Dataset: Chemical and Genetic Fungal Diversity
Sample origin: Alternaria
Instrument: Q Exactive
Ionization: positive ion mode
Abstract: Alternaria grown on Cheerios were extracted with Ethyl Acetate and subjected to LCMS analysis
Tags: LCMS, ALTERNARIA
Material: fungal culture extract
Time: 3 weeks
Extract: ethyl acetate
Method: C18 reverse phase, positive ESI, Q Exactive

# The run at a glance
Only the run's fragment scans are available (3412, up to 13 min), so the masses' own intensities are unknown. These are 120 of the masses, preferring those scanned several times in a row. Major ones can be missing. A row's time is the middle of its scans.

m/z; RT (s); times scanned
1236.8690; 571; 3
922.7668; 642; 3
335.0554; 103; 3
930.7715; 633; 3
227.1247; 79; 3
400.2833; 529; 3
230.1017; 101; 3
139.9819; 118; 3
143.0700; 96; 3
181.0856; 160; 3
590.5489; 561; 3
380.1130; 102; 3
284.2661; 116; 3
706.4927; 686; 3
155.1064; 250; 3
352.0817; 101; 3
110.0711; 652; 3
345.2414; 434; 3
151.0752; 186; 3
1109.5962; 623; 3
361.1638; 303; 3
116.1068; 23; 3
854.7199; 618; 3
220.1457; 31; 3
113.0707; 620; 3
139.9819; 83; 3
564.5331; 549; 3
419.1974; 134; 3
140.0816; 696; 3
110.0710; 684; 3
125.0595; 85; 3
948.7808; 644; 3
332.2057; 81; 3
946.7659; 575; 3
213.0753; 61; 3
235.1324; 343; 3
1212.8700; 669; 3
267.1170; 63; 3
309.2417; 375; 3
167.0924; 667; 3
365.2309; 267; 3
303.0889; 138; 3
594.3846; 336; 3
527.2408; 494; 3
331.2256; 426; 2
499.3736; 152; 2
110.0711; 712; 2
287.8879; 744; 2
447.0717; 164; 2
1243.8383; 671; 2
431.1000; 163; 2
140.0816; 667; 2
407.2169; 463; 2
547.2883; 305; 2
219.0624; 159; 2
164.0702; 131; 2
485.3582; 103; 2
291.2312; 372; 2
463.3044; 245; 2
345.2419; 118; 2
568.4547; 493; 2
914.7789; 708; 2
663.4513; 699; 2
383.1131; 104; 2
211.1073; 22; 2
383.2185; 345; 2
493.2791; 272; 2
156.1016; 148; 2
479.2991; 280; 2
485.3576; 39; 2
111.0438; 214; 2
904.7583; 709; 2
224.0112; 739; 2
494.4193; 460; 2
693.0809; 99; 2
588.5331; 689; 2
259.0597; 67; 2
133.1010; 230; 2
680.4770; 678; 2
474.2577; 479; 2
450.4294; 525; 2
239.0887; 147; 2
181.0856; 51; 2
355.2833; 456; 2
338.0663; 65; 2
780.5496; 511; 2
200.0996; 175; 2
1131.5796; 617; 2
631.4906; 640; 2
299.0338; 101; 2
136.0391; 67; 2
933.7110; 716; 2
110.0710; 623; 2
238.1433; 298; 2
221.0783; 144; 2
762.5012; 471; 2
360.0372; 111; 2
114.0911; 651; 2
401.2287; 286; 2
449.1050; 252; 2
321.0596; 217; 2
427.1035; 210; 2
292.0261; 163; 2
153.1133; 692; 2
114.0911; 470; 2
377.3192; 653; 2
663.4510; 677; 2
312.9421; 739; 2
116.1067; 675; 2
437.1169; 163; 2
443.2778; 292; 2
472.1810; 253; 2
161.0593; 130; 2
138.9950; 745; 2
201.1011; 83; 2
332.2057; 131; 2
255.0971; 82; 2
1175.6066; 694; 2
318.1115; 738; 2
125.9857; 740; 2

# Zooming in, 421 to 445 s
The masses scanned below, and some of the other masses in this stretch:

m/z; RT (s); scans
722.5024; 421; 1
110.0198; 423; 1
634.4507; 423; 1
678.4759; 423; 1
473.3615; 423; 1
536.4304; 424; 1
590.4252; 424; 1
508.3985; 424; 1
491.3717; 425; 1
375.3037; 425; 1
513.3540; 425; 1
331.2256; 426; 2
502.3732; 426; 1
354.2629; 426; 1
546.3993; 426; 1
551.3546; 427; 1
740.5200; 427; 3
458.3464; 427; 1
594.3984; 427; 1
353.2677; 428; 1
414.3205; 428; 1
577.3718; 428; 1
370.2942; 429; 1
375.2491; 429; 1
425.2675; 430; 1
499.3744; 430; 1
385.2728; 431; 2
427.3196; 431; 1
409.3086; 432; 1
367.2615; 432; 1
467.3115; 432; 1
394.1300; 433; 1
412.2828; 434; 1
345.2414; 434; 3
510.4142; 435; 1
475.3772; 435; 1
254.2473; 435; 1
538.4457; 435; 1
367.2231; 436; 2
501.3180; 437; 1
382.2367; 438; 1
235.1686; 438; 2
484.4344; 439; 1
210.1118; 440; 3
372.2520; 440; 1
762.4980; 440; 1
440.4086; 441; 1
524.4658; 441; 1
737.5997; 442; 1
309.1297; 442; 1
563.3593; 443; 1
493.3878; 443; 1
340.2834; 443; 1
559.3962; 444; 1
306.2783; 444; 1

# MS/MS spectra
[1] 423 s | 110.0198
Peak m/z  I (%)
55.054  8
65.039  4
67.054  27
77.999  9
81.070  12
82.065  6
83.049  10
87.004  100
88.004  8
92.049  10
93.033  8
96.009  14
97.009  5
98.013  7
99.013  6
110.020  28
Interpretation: No confident formula. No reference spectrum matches.

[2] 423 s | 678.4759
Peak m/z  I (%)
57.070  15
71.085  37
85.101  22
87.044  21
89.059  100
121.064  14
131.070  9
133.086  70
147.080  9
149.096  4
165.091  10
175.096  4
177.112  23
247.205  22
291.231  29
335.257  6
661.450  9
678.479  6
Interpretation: [M+NH4]+ of C35H64O11; a weak lead is CCCCCCCCCc1ccc(OCCOCCOCCOCCOCCOCCOCCOCCOCCOCCO)cc1 or something close to it. Estimated probability 0.52. Likely class: Phenol ethers.
Peak formulas, by exact mass: m/z 57.070 C4H9+ | m/z 71.085 C5H11+ | m/z 85.101 C6H13+ | m/z 87.044 C4H7O2+ | m/z 89.059 C4H9O2+ | m/z 121.064 C8H9O+ | m/z 131.070 C6H11O3+ | m/z 133.086 C6H13O3+ | m/z 147.080 C10H11O+ | m/z 149.096 C10H13O+ | m/z 165.091 C10H13O2+ | m/z 175.096 C8H15O4+ | m/z 177.112 C8H17O4+ | m/z 247.205 C17H27O+ | m/z 291.231 C19H31O2+ | m/z 335.257 C21H35O3+ | m/z 661.450 C35H65O11+ loss of NH3 | m/z 678.479 C35H68NO11+ precursor
Structure candidates for C35H64O11 [M+NH4]+, most likely first: CCCCCCCCCc1ccc(OCCOCCOCCOCCOCCOCCOCCOCCOCCOCCO)cc1 0.18 | CCCCCCC(C)(C)c1ccc(OCCOCCOCCOCCOCCOCCOCCOCCOCCOCCO)cc1 0.14 | CC(C)CC(C)CC(C)c1ccc(OCCOCCOCCOCCOCCOCCOCCOCCOCCOCCO)cc1 0.06 | something else 0.62

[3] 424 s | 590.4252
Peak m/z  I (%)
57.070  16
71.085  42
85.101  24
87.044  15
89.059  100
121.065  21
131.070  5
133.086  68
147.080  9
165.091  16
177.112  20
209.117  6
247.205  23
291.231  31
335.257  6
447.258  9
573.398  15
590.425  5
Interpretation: [M+NH4]+ of C31H56O9; a weak lead is CCCCCCCCCc1ccc(OCCOCCOCCOCCOCCOCCOCCOCCO)cc1 or something close to it. Estimated probability 0.52. Likely class: Phenol ethers.
Peak formulas, by exact mass: m/z 57.070 C4H9+ | m/z 71.085 C5H11+ | m/z 85.101 C6H13+ | m/z 87.044 C4H7O2+ | m/z 121.065 C8H9O+ | m/z 131.070 C6H11O3+ | m/z 147.080 C10H11O+ | m/z 165.091 C10H13O2+ | m/z 209.117 C12H17O3+ | m/z 247.205 C17H27O+ | m/z 291.231 C19H31O2+ | m/z 447.258 C22H39O9+ | m/z 573.398 C31H57O9+ loss of NH3 | m/z 590.425 C31H60NO9+ precursor
Structure candidates for C31H56O9 [M+NH4]+, most likely first: CCCCCCCCCc1ccc(OCCOCCOCCOCCOCCOCCOCCOCCO)cc1 0.30 | CCCCCCC(C)(C)c1ccc(OCCOCCOCCOCCOCCOCCOCCOCCO)cc1 0.20 | something else 0.50

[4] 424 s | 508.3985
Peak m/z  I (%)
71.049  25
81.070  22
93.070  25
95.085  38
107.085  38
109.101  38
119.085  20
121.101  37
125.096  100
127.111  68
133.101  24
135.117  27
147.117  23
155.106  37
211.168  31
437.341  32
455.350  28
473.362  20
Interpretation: Composition C30H54NO5+; not identified further. Estimated probability 1.00.
Peak formulas, by exact mass: m/z 71.049 C4H7O+ | m/z 81.070 C6H9+ | m/z 93.070 C7H9+ | m/z 95.085 C7H11+ | m/z 107.085 C8H11+ | m/z 109.101 C8H13+ | m/z 119.085 C9H11+ | m/z 125.096 C8H13O+ | m/z 127.111 C8H15O+ | m/z 133.101 C10H13+ | m/z 135.117 C10H15+ | m/z 147.117 C11H15+ | m/z 155.106 C9H15O2+ | m/z 211.168 C13H23O2+ | m/z 437.341 C30H45O2+ | m/z 455.350 C30H47O3+ loss of 2 H2O + NH3 | m/z 473.362 C30H49O4+ loss of H2O + NH3

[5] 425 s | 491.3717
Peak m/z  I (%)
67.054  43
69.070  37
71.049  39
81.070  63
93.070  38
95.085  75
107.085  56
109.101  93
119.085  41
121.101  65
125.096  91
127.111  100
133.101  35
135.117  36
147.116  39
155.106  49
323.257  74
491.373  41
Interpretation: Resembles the [M+H-H2O]+ spectrum of Panaxatriol (CC1(C)CCCC(C)(C2CCC3(C)C2C(O)CC2C4(C)CCC(O)C(C)(C)C4C(O)CC23C)O1, m/z 459.3833); the precursor differs by +O2. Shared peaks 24, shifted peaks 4. That gives C30H51O5+. Treat the relationship as a lead only.
Peak formulas, by exact mass: m/z 67.054 C5H7+ | m/z 69.070 C5H9+ | m/z 81.070 C6H9+ | m/z 93.070 C7H9+ | m/z 95.085 C7H11+ | m/z 107.085 C8H11+ | m/z 109.101 C8H13+ | m/z 119.085 C9H11+ | m/z 127.111 C8H15O+ | m/z 133.101 C10H13+ | m/z 135.117 C10H15+ | m/z 147.116 C11H15+ | m/z 155.106 C9H15O2+ | m/z 491.373 C30H51O5+ precursor

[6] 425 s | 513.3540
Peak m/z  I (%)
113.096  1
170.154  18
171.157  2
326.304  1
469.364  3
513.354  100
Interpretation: Composition C30H50NaO5+; not identified further. This ion alone may not settle the call.

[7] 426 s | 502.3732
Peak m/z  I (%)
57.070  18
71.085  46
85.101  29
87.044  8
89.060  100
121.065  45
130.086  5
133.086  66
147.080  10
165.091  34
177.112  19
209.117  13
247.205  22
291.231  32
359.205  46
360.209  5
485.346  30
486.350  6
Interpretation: C27H52NO7+; most likely C27H48O7 as [M+NH4]+. No structure assigned. Estimated probability 0.98. Likely class: Benzene and substituted derivatives.
Peak formulas, by exact mass: m/z 57.070 C4H9+ | m/z 71.085 C5H11+ | m/z 85.101 C6H13+ | m/z 87.044 C4H7O2+ | m/z 121.065 C8H9O+ | m/z 147.080 C10H11O+ | m/z 165.091 C10H13O2+ | m/z 209.117 C12H17O3+ | m/z 247.205 C17H27O+ | m/z 359.205 C18H31O7+ | m/z 485.346 C27H49O7+ loss of NH3
Structure candidates for C27H48O7 [M+NH4]+, most likely first: CCCCCCC(C)(C)c1ccc(OCCOCCOCCOCCOCCOCCO)cc1 0.21 | CCCCCCCCCc1ccc(OCCOCCOCCOCCOCCOCCO)cc1 0.14 | something else 0.65

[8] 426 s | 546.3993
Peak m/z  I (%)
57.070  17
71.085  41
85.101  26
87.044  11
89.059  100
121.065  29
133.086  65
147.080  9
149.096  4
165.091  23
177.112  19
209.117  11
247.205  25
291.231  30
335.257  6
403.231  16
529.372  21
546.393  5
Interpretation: [M+NH4]+ of C29H52O8; a weak lead is CCCCCCCCCc1ccc(OCCOCCOCCOCCOCCOCCOCCO)cc1 or something close to it. Estimated probability 0.52. Likely class: Benzene and substituted derivatives.
Peak formulas, by exact mass: m/z 57.070 C4H9+ | m/z 71.085 C5H11+ | m/z 85.101 C6H13+ | m/z 87.044 C4H7O2+ | m/z 121.065 C8H9O+ | m/z 147.080 C10H11O+ | m/z 149.096 C10H13O+ | m/z 165.091 C10H13O2+ | m/z 209.117 C12H17O3+ | m/z 247.205 C17H27O+ | m/z 291.231 C19H31O2+ | m/z 403.231 C20H35O8+ | m/z 529.372 C29H53O8+ loss of NH3 | m/z 546.393 C29H56NO8+ precursor
Structure candidates for C29H52O8 [M+NH4]+, most likely first: CCCCCCCCCc1ccc(OCCOCCOCCOCCOCCOCCOCCO)cc1 0.22 | CCCCCCC(C)(C)c1ccc(OCCOCCOCCOCCOCCOCCOCCO)cc1 0.18 | something else 0.60

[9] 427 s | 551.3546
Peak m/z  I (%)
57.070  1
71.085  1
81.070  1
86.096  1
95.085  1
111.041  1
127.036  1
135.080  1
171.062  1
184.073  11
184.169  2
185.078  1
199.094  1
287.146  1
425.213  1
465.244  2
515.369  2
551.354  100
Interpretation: Comes out with scan 8, and together they fit one molecule, C29H52O8, as [M+NH4]+ there and [M+Na]+ here. From this scan alone: Low-mass fragments fit 135.080 C9H11O+, 95.085 C7H11+, 86.096 C5H12N+, 81.070 C6H9+, 71.085 C5H11+, 57.070 C4H9+. No confident formula. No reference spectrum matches.

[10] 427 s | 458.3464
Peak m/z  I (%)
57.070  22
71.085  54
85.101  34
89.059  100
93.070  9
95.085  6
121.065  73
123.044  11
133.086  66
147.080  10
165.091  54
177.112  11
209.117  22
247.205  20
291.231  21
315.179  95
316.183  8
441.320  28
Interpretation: C25H48NO6+; most likely C25H44O6 as [M+NH4]+. No structure assigned. Estimated probability 0.97. Likely class: Benzene and substituted derivatives.
Peak formulas, by exact mass: m/z 57.070 C4H9+ | m/z 71.085 C5H11+ | m/z 85.101 C6H13+ | m/z 93.070 C7H9+ | m/z 95.085 C7H11+ | m/z 121.065 C8H9O+ | m/z 123.044 C7H7O2+ | m/z 147.080 C10H11O+ | m/z 165.091 C10H13O2+ | m/z 209.117 C12H17O3+ | m/z 247.205 C17H27O+ | m/z 315.179 C16H27O6+ | m/z 441.320 C25H45O6+ loss of NH3
Structure candidates for C25H44O6 [M+NH4]+, most likely first: CCCCCCC(C)(C)c1ccc(OCCOCCOCCOCCOCCO)cc1 0.28 | CCCCCCCCCc1ccc(OCCOCCOCCOCCOCCO)cc1 0.14 | something else 0.58

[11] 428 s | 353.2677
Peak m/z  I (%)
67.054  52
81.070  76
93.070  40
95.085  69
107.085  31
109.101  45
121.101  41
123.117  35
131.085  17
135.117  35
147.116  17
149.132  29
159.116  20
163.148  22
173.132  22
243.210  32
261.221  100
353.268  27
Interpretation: Lipid MG 18:3 (C21H36O4, [M+H]+); chains and positions are not fixed. Estimated probability 0.93.
Peak formulas, by exact mass: m/z 67.054 C5H7+ | m/z 81.070 C6H9+ | m/z 93.070 C7H9+ | m/z 95.085 C7H11+ | m/z 107.085 C8H11+ | m/z 109.101 C8H13+ | m/z 123.117 C9H15+ | m/z 131.085 C10H11+ | m/z 135.117 C10H15+ | m/z 147.116 C11H15+ | m/z 149.132 C11H17+ | m/z 159.116 C12H15+ | m/z 163.148 C12H19+ | m/z 173.132 C13H17+ | m/z 243.210 C18H27+ | m/z 261.221 C18H29O+ loss of C3H8O3 | m/z 353.268 C21H37O4+ precursor

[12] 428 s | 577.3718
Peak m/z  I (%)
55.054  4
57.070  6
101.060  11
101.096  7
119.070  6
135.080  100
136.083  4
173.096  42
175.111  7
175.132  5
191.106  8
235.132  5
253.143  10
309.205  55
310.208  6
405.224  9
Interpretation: C33H53O8+; most likely C33H52O8 as [M+H]+. No structure assigned. Estimated probability 0.79.
Peak formulas, by exact mass: m/z 55.054 C4H7+ | m/z 57.070 C4H9+ | m/z 101.060 C5H9O2+ | m/z 101.096 C6H13O+ | m/z 119.070 C5H11O3+ | m/z 135.080 C9H11O+ | m/z 173.096 C12H13O+ | m/z 175.111 C12H15O+ | m/z 175.132 C9H19O3+ | m/z 191.106 C12H15O2+ | m/z 235.132 C14H19O3+ | m/z 253.143 C14H21O4+ | m/z 309.205 C18H29O4+
Structure candidates for C33H52O8 [M+H]+, most likely first: CCCCOCCOCC(O)COc1ccc(C(C)(C)c2ccc(OCC(O)COCCOCCCC)cc2)cc1 (in silico) 0.17 | something else 0.83

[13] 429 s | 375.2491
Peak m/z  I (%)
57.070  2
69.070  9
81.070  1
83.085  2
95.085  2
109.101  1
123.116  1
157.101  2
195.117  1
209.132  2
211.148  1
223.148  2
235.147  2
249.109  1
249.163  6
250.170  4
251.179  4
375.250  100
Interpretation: Elutes with scan 11, and the two masses fit one molecule, C21H36O4, as [M+H]+ there and [M+Na]+ here. Tentatively the lipid MG 18:3 (C21H36O4, [M+Na]+). This ion alone may not settle the call. Estimated probability 0.54.
Peak formulas, by exact mass: m/z 57.070 C4H9+ | m/z 69.070 C5H9+ | m/z 81.070 C6H9+ | m/z 83.085 C6H11+ | m/z 95.085 C7H11+ | m/z 109.101 C8H13+ | m/z 123.116 C9H15+ | m/z 157.101 C12H13+ | m/z 195.117 C15H15+ | m/z 249.109 C12H18NaO4+ | m/z 251.179 C19H23+ | m/z 375.250 C21H36NaO4+ precursor

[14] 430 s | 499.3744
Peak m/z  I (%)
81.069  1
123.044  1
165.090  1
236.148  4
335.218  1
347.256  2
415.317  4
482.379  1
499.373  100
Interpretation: Tentative composition C30H52NaO4+. Estimated probability 0.74.
Peak formulas, by exact mass: m/z 81.069 C6H9+ | m/z 123.044 C7H7O2+ | m/z 165.090 C10H13O2+ | m/z 335.218 C18H32NaO4+ | m/z 347.256 C20H36NaO3+ | m/z 415.317 C25H44NaO3+ loss of C5H8O | m/z 499.373 C30H52NaO4+ precursor
Structure candidates for C30H52O4 [M+Na]+, most likely first: CC(C)(O)C=CCC(C)(O)C1CCC2(C)C1C(O)CC1C3(C)CCC(O)C(C)(C)C3CCC12C 0.12 | CC(C)(O)C=CCC(C)(O)C1C(O)CC2(C)C1CCC1C3(C)CCC(O)C(C)(C)C3CCC12C 0.03 | something else 0.85

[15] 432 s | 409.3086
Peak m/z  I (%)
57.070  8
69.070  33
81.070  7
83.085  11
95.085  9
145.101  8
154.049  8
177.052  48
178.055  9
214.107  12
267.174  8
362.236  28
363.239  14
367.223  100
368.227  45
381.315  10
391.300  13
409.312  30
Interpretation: Composition C28H41O2+; not identified further. A better scan would help confirm this. Some main peaks are unassigned, so the spectrum may be mixed.

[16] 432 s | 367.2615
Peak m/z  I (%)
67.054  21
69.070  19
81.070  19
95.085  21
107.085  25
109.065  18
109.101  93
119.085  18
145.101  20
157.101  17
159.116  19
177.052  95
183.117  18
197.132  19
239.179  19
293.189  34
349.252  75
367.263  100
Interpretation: Composition C25H35O2+; not identified further. Estimated probability 1.00. Likely class: Prenol lipids.
Peak formulas, by exact mass: m/z 67.054 C5H7+ | m/z 69.070 C5H9+ | m/z 81.070 C6H9+ | m/z 95.085 C7H11+ | m/z 107.085 C8H11+ | m/z 109.065 C7H9O+ | m/z 109.101 C8H13+ | m/z 119.085 C9H11+ | m/z 145.101 C11H13+ | m/z 157.101 C12H13+ | m/z 159.116 C12H15+ | m/z 183.117 C14H15+ | m/z 197.132 C15H17+ | m/z 239.179 C18H23+ | m/z 293.189 C21H25O+ loss of C4H10O | m/z 349.252 C25H33O+ loss of H2O | m/z 367.263 C25H35O2+ precursor

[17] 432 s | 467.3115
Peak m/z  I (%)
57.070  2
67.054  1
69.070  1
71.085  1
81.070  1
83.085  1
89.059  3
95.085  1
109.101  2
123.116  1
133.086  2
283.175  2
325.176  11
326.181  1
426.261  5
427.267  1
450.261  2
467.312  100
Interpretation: Tentative composition C28H44NaO4+. Estimated probability 0.64.
Peak formulas, by exact mass: m/z 57.070 C4H9+ | m/z 67.054 C5H7+ | m/z 69.070 C5H9+ | m/z 71.085 C5H11+ | m/z 81.070 C6H9+ | m/z 83.085 C6H11+ | m/z 95.085 C7H11+ | m/z 109.101 C8H13+ | m/z 123.116 C9H15+ | m/z 325.176 C19H26NaO3+ | m/z 467.312 C28H44NaO4+ precursor

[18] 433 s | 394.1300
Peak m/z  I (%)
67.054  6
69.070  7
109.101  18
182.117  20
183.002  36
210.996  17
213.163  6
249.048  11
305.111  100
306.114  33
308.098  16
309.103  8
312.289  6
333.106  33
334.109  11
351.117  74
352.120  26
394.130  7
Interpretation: Low-mass fragments fit 109.101 C8H13+, 69.070 C5H9+, 67.054 C5H7+. No confident formula. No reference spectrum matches.

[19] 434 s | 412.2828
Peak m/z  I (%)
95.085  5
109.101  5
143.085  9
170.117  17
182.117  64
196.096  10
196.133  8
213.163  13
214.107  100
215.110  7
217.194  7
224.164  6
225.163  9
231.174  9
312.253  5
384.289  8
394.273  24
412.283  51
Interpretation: Composition C26H38NO3+; not identified further. Estimated probability 0.99. Likely class: Prenol lipids.
Peak formulas, by exact mass: m/z 95.085 C7H11+ | m/z 109.101 C8H13+ | m/z 143.085 C11H11+ | m/z 170.117 C9H16NO2+ | m/z 182.117 C10H16NO2+ | m/z 196.096 C10H14NO3+ | m/z 196.133 C11H18NO2+ | m/z 213.163 C16H21+ | m/z 217.194 C16H25+ | m/z 224.164 C13H22NO2+ | m/z 225.163 C17H21+ | m/z 231.174 C16H23O+ | m/z 312.253 C18H34NO3+ | m/z 384.289 C25H38NO2+ loss of CO | m/z 394.273 C26H36NO2+ loss of H2O | m/z 412.283 C26H38NO3+ precursor

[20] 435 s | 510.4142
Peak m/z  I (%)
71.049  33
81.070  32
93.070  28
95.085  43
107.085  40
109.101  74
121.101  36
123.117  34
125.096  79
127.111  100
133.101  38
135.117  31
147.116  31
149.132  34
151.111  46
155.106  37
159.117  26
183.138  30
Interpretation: C30H56NO5+; most likely C30H52O5 as [M+NH4]+. No structure assigned. Estimated probability 0.97.
Peak formulas, by exact mass: m/z 71.049 C4H7O+ | m/z 81.070 C6H9+ | m/z 93.070 C7H9+ | m/z 95.085 C7H11+ | m/z 107.085 C8H11+ | m/z 109.101 C8H13+ | m/z 123.117 C9H15+ | m/z 125.096 C8H13O+ | m/z 127.111 C8H15O+ | m/z 133.101 C10H13+ | m/z 135.117 C10H15+ | m/z 147.116 C11H15+ | m/z 149.132 C11H17+ | m/z 151.111 C10H15O+ | m/z 155.106 C9H15O2+ | m/z 159.117 C12H15+ | m/z 183.138 C11H19O2+

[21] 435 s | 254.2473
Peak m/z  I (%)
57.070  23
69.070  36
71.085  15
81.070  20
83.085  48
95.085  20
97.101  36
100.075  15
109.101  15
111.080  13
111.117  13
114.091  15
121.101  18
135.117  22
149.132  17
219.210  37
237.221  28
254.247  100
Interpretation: C16H32NO+; most likely C16H31NO as [M+H]+. No structure assigned. Estimated probability 0.75. Likely class: Fatty Acyls.
Peak formulas, by exact mass: m/z 57.070 C4H9+ | m/z 69.070 C5H9+ | m/z 71.085 C5H11+ | m/z 81.070 C6H9+ | m/z 83.085 C6H11+ | m/z 95.085 C7H11+ | m/z 97.101 C7H13+ | m/z 100.075 C5H10NO+ | m/z 109.101 C8H13+ | m/z 111.080 C7H11O+ | m/z 111.117 C8H15+ | m/z 114.091 C6H12NO+ | m/z 135.117 C10H15+ | m/z 219.210 C16H27+ loss of H2O + NH3 | m/z 237.221 C16H29O+ loss of NH3 | m/z 254.247 C16H32NO+ precursor

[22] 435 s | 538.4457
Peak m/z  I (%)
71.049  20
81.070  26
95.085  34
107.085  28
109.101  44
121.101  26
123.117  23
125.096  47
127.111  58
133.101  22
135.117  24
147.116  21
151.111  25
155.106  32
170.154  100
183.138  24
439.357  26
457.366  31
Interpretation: Tentative composition C32H60NO5+. Estimated probability 0.78.
Peak formulas, by exact mass: m/z 71.049 C4H7O+ | m/z 81.070 C6H9+ | m/z 95.085 C7H11+ | m/z 107.085 C8H11+ | m/z 109.101 C8H13+ | m/z 123.117 C9H15+ | m/z 125.096 C8H13O+ | m/z 127.111 C8H15O+ | m/z 133.101 C10H13+ | m/z 135.117 C10H15+ | m/z 147.116 C11H15+ | m/z 151.111 C10H15O+ | m/z 155.106 C9H15O2+ | m/z 170.154 C10H20NO+ | m/z 183.138 C11H19O2+ | m/z 439.357 C30H47O2+ | m/z 457.366 C30H49O3+

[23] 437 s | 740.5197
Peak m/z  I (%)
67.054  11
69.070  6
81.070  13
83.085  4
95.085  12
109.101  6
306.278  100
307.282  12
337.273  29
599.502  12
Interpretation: C41H75NO8P+; most likely C41H74NO8P as [M+H]+. No structure assigned. Estimated probability 0.99. Likely class: Glycerophospholipids.
Peak formulas, by exact mass: m/z 67.054 C5H7+ | m/z 69.070 C5H9+ | m/z 81.070 C6H9+ | m/z 83.085 C6H11+ | m/z 95.085 C7H11+ | m/z 109.101 C8H13+ | m/z 306.278 C20H36NO+ | m/z 337.273 C21H37O3+ | m/z 599.502 C39H67O4+

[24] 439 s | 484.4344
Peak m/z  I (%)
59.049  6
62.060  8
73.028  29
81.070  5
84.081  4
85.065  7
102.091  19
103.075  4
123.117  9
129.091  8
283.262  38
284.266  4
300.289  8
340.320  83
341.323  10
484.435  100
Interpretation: Tentative composition C29H58NO4+. Estimated probability 0.88.
Peak formulas, by exact mass: m/z 59.049 C3H7O+ | m/z 62.060 C2H8NO+ | m/z 73.028 C3H5O2+ | m/z 81.070 C6H9+ | m/z 84.081 C5H10N+ | m/z 85.065 C5H9O+ | m/z 102.091 C5H12NO+ | m/z 103.075 C5H11O2+ | m/z 123.117 C9H15+ | m/z 129.091 C7H13O2+ | m/z 283.262 C18H35O2+ | m/z 300.289 C18H38NO2+ | m/z 340.320 C21H42NO2+ | m/z 484.435 C29H58NO4+ precursor

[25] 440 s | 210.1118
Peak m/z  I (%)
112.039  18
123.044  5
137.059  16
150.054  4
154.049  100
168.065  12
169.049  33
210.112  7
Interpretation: C11H16NO3+; most likely C11H15NO3 as [M+H]+. No structure assigned. Estimated probability 0.85.
Peak formulas, by exact mass: m/z 112.039 C5H6NO2+ loss of C6H10O | m/z 123.044 C7H7O2+ loss of C4H9NO | m/z 137.059 C8H9O2+ loss of C3H7NO | m/z 150.054 C8H8NO2+ loss of C3H8O | m/z 154.049 C7H8NO3+ loss of C4H8 | m/z 168.065 C8H10NO3+ loss of C3H6 | m/z 210.112 C11H16NO3+ precursor

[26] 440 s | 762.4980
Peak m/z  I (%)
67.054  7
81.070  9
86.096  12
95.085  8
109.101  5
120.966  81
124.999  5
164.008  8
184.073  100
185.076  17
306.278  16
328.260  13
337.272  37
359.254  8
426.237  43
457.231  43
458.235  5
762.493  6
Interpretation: Low-mass fragments fit 109.101 C8H13+, 95.085 C7H11+, 86.096 C5H12N+, 81.070 C6H9+, 67.054 C5H7+. No confident formula. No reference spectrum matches.

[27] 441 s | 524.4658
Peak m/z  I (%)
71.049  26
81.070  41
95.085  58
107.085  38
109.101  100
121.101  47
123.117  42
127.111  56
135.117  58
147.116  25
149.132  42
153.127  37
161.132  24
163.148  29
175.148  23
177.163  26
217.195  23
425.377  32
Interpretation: Tentative composition C32H62NO4+. Estimated probability 0.63.
Peak formulas, by exact mass: m/z 71.049 C4H7O+ | m/z 81.070 C6H9+ | m/z 95.085 C7H11+ | m/z 107.085 C8H11+ | m/z 109.101 C8H13+ | m/z 123.117 C9H15+ | m/z 127.111 C8H15O+ | m/z 135.117 C10H15+ | m/z 147.116 C11H15+ | m/z 149.132 C11H17+ | m/z 153.127 C10H17O+ | m/z 161.132 C12H17+ | m/z 163.148 C12H19+ | m/z 175.148 C13H19+ | m/z 177.163 C13H21+ | m/z 217.195 C16H25+ | m/z 425.377 C30H49O+

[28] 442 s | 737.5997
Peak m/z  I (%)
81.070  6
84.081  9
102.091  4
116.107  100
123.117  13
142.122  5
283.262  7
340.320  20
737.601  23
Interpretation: Low-mass fragments fit 142.122 C8H16NO+, 123.117 C9H15+, 116.107 C6H14NO+, 84.081 C5H10N+, 81.070 C6H9+. Candidate ion formulas, none certain: C43H81N2O7+ 0.12. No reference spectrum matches.

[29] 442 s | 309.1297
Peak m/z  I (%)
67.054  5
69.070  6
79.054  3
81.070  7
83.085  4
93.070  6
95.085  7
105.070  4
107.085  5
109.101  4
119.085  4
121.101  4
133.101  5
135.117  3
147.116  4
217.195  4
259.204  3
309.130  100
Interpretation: C14H22NaO6+; most likely C14H22O6 as [M+Na]+. No structure assigned. Estimated probability 0.80.
Peak formulas, by exact mass: m/z 67.054 C5H7+ | m/z 69.070 C5H9+ | m/z 79.054 C6H7+ | m/z 81.070 C6H9+ | m/z 83.085 C6H11+ | m/z 93.070 C7H9+ | m/z 95.085 C7H11+ | m/z 105.070 C8H9+ | m/z 107.085 C8H11+ | m/z 109.101 C8H13+ | m/z 119.085 C9H11+ | m/z 133.101 C10H13+ | m/z 135.117 C10H15+ | m/z 147.116 C11H15+ | m/z 309.130 C14H22NaO6+ precursor

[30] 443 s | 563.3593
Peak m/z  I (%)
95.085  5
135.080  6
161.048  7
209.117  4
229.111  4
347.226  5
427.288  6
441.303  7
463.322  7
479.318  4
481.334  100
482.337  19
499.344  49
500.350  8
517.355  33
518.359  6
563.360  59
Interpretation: Neutral losses: CH2O2 to 517.355, CH2O2 + H2O to 499.344. Low-mass fragments fit 135.080 C9H11O+. No confident formula. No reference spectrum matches.

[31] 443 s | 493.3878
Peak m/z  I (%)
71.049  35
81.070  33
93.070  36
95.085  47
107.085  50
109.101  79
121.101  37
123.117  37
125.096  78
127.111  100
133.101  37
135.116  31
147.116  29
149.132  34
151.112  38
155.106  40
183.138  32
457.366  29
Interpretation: Level 3: related to the [M+H]+ ion of Panaxadiol, CC1(C)CCCC(C)(C2CCC3(C)C2C(O)CC2C4(C)CCC(O)C(C)(C)C4CCC23C)O1, with +O2 (+31.9898 Da). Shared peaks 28, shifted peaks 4. Ion C30H53O5+, neutral C30H52O5. The formula is firmer than the structure.
Peak formulas, by exact mass: m/z 71.049 C4H7O+ | m/z 81.070 C6H9+ | m/z 93.070 C7H9+ | m/z 95.085 C7H11+ | m/z 107.085 C8H11+ | m/z 109.101 C8H13+ | m/z 123.117 C9H15+ | m/z 127.111 C8H15O+ | m/z 133.101 C10H13+ | m/z 135.116 C10H15+ | m/z 147.116 C11H15+ | m/z 149.132 C11H17+ | m/z 155.106 C9H15O2+ | m/z 457.366 C30H49O3+ loss of 2 H2O

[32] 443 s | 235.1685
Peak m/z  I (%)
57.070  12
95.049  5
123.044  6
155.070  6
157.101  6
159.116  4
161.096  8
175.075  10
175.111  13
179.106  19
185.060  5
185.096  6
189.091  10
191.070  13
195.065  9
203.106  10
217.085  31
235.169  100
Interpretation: Tentative composition C15H23O2+.

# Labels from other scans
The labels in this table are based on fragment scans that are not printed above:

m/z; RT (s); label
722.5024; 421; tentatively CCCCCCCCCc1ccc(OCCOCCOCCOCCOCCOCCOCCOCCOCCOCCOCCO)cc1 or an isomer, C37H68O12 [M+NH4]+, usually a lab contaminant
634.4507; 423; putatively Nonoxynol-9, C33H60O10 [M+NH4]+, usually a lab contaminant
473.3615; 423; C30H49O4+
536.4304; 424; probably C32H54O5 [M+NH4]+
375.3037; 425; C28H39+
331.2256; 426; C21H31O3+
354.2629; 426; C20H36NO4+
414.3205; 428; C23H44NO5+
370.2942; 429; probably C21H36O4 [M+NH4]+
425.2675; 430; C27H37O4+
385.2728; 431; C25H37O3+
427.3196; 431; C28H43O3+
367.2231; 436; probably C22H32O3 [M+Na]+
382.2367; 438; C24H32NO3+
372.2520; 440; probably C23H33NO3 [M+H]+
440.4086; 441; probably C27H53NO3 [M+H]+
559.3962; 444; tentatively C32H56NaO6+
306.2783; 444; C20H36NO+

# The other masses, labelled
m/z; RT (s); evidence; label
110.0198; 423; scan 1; no label
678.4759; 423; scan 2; tentatively CCCCCCCCCc1ccc(OCCOCCOCCOCCOCCOCCOCCOCCOCCOCCO)cc1 or an isomer, C35H64O11 [M+NH4]+, usually a lab contaminant
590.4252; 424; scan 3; tentatively CCCCCCCCCc1ccc(OCCOCCOCCOCCOCCOCCOCCOCCO)cc1 or an isomer, C31H56O9 [M+NH4]+, usually a lab contaminant
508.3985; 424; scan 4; C30H54NO5+
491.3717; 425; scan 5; C30H51O5+
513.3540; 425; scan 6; probably C30H50NaO5+
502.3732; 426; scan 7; probably C27H48O7 [M+NH4]+, in a PEG-type series, so probably a contaminant
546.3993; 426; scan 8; tentatively CCCCCCCCCc1ccc(OCCOCCOCCOCCOCCOCCOCCO)cc1 or an isomer, C29H52O8 [M+NH4]+, usually a lab contaminant
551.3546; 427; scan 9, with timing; probably [M+Na]+ of the molecule that gives 546.3993 (tentatively CCCCCCCCCc1ccc(OCCOCCOCCOCCOCCOCCOCCO)cc1 or an isomer), usually a lab contaminant
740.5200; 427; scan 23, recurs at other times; probably C41H74NO8P [M+H]+ (perhaps background, or a peak's tail)
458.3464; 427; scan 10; probably C25H44O6 [M+NH4]+, in a PEG-type series, so probably a contaminant
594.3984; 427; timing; probably [M+NH4]+ of the molecule that gives 577.3718 (C33H52O8)
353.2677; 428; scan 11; MG 18:3, C21H36O4 [M+H]+
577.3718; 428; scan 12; probably C33H52O8 [M+H]+
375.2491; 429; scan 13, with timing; probably [M+Na]+ of the molecule that gives 353.2677 (MG 18:3)
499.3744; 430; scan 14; tentatively C30H52NaO4+
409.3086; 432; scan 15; probably C28H41O2+ (the spectrum may be mixed)
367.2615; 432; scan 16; C25H35O2+
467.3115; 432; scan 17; tentatively C28H44NaO4+
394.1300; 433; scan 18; no label
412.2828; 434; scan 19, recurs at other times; C26H38NO3+ (perhaps background, or a peak's tail)
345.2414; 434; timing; probably [M+H]+ of the molecule that gives 367.2231 (C22H32O3)
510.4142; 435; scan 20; probably C30H52O5 [M+NH4]+
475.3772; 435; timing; probably [M+H-H2O]+ of the molecule that gives 510.4142 (C30H52O5)
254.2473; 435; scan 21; probably C16H31NO [M+H]+
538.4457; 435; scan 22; tentatively C32H60NO5+
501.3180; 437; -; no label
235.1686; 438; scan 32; tentatively C15H23O2+
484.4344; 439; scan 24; tentatively C29H58NO4+
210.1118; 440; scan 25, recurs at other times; probably C11H15NO3 [M+H]+ (perhaps background, or a peak's tail)
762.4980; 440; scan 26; no label
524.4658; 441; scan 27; tentatively C32H62NO4+
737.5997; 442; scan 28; no label
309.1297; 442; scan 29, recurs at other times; probably C14H22O6 [M+Na]+ (perhaps background, or a peak's tail)
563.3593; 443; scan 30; no label
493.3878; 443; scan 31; probably C30H52O5 [M+H]+
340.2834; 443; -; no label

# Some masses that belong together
- At 426 s, 2 masses probably come from one molecule, tentatively CCCCCCCCCc1ccc(OCCOCCOCCOCCOCCOCCOCCO)cc1 or an isomer (C29H52O8), usually a lab contaminant: 546.3993 [M+NH4]+ and 551.3546 [M+Na]+.
- At 428 s, 2 masses probably come from one molecule, MG 18:3 (C21H36O4): 353.2677 [M+H]+ and 375.2491 [M+Na]+.
- At 428 s, 2 masses probably come from one molecule, C33H52O8: 577.3718 [M+H]+ and 594.3984 [M+NH4]+.
- At 435 s, 2 masses probably come from one molecule, C30H52O5: 510.4142 [M+NH4]+ and 475.3772 [M+H-H2O]+.
- At 436 s, 2 masses probably come from one molecule, C22H32O3: 367.2231 [M+Na]+ and 345.2414 [M+H]+.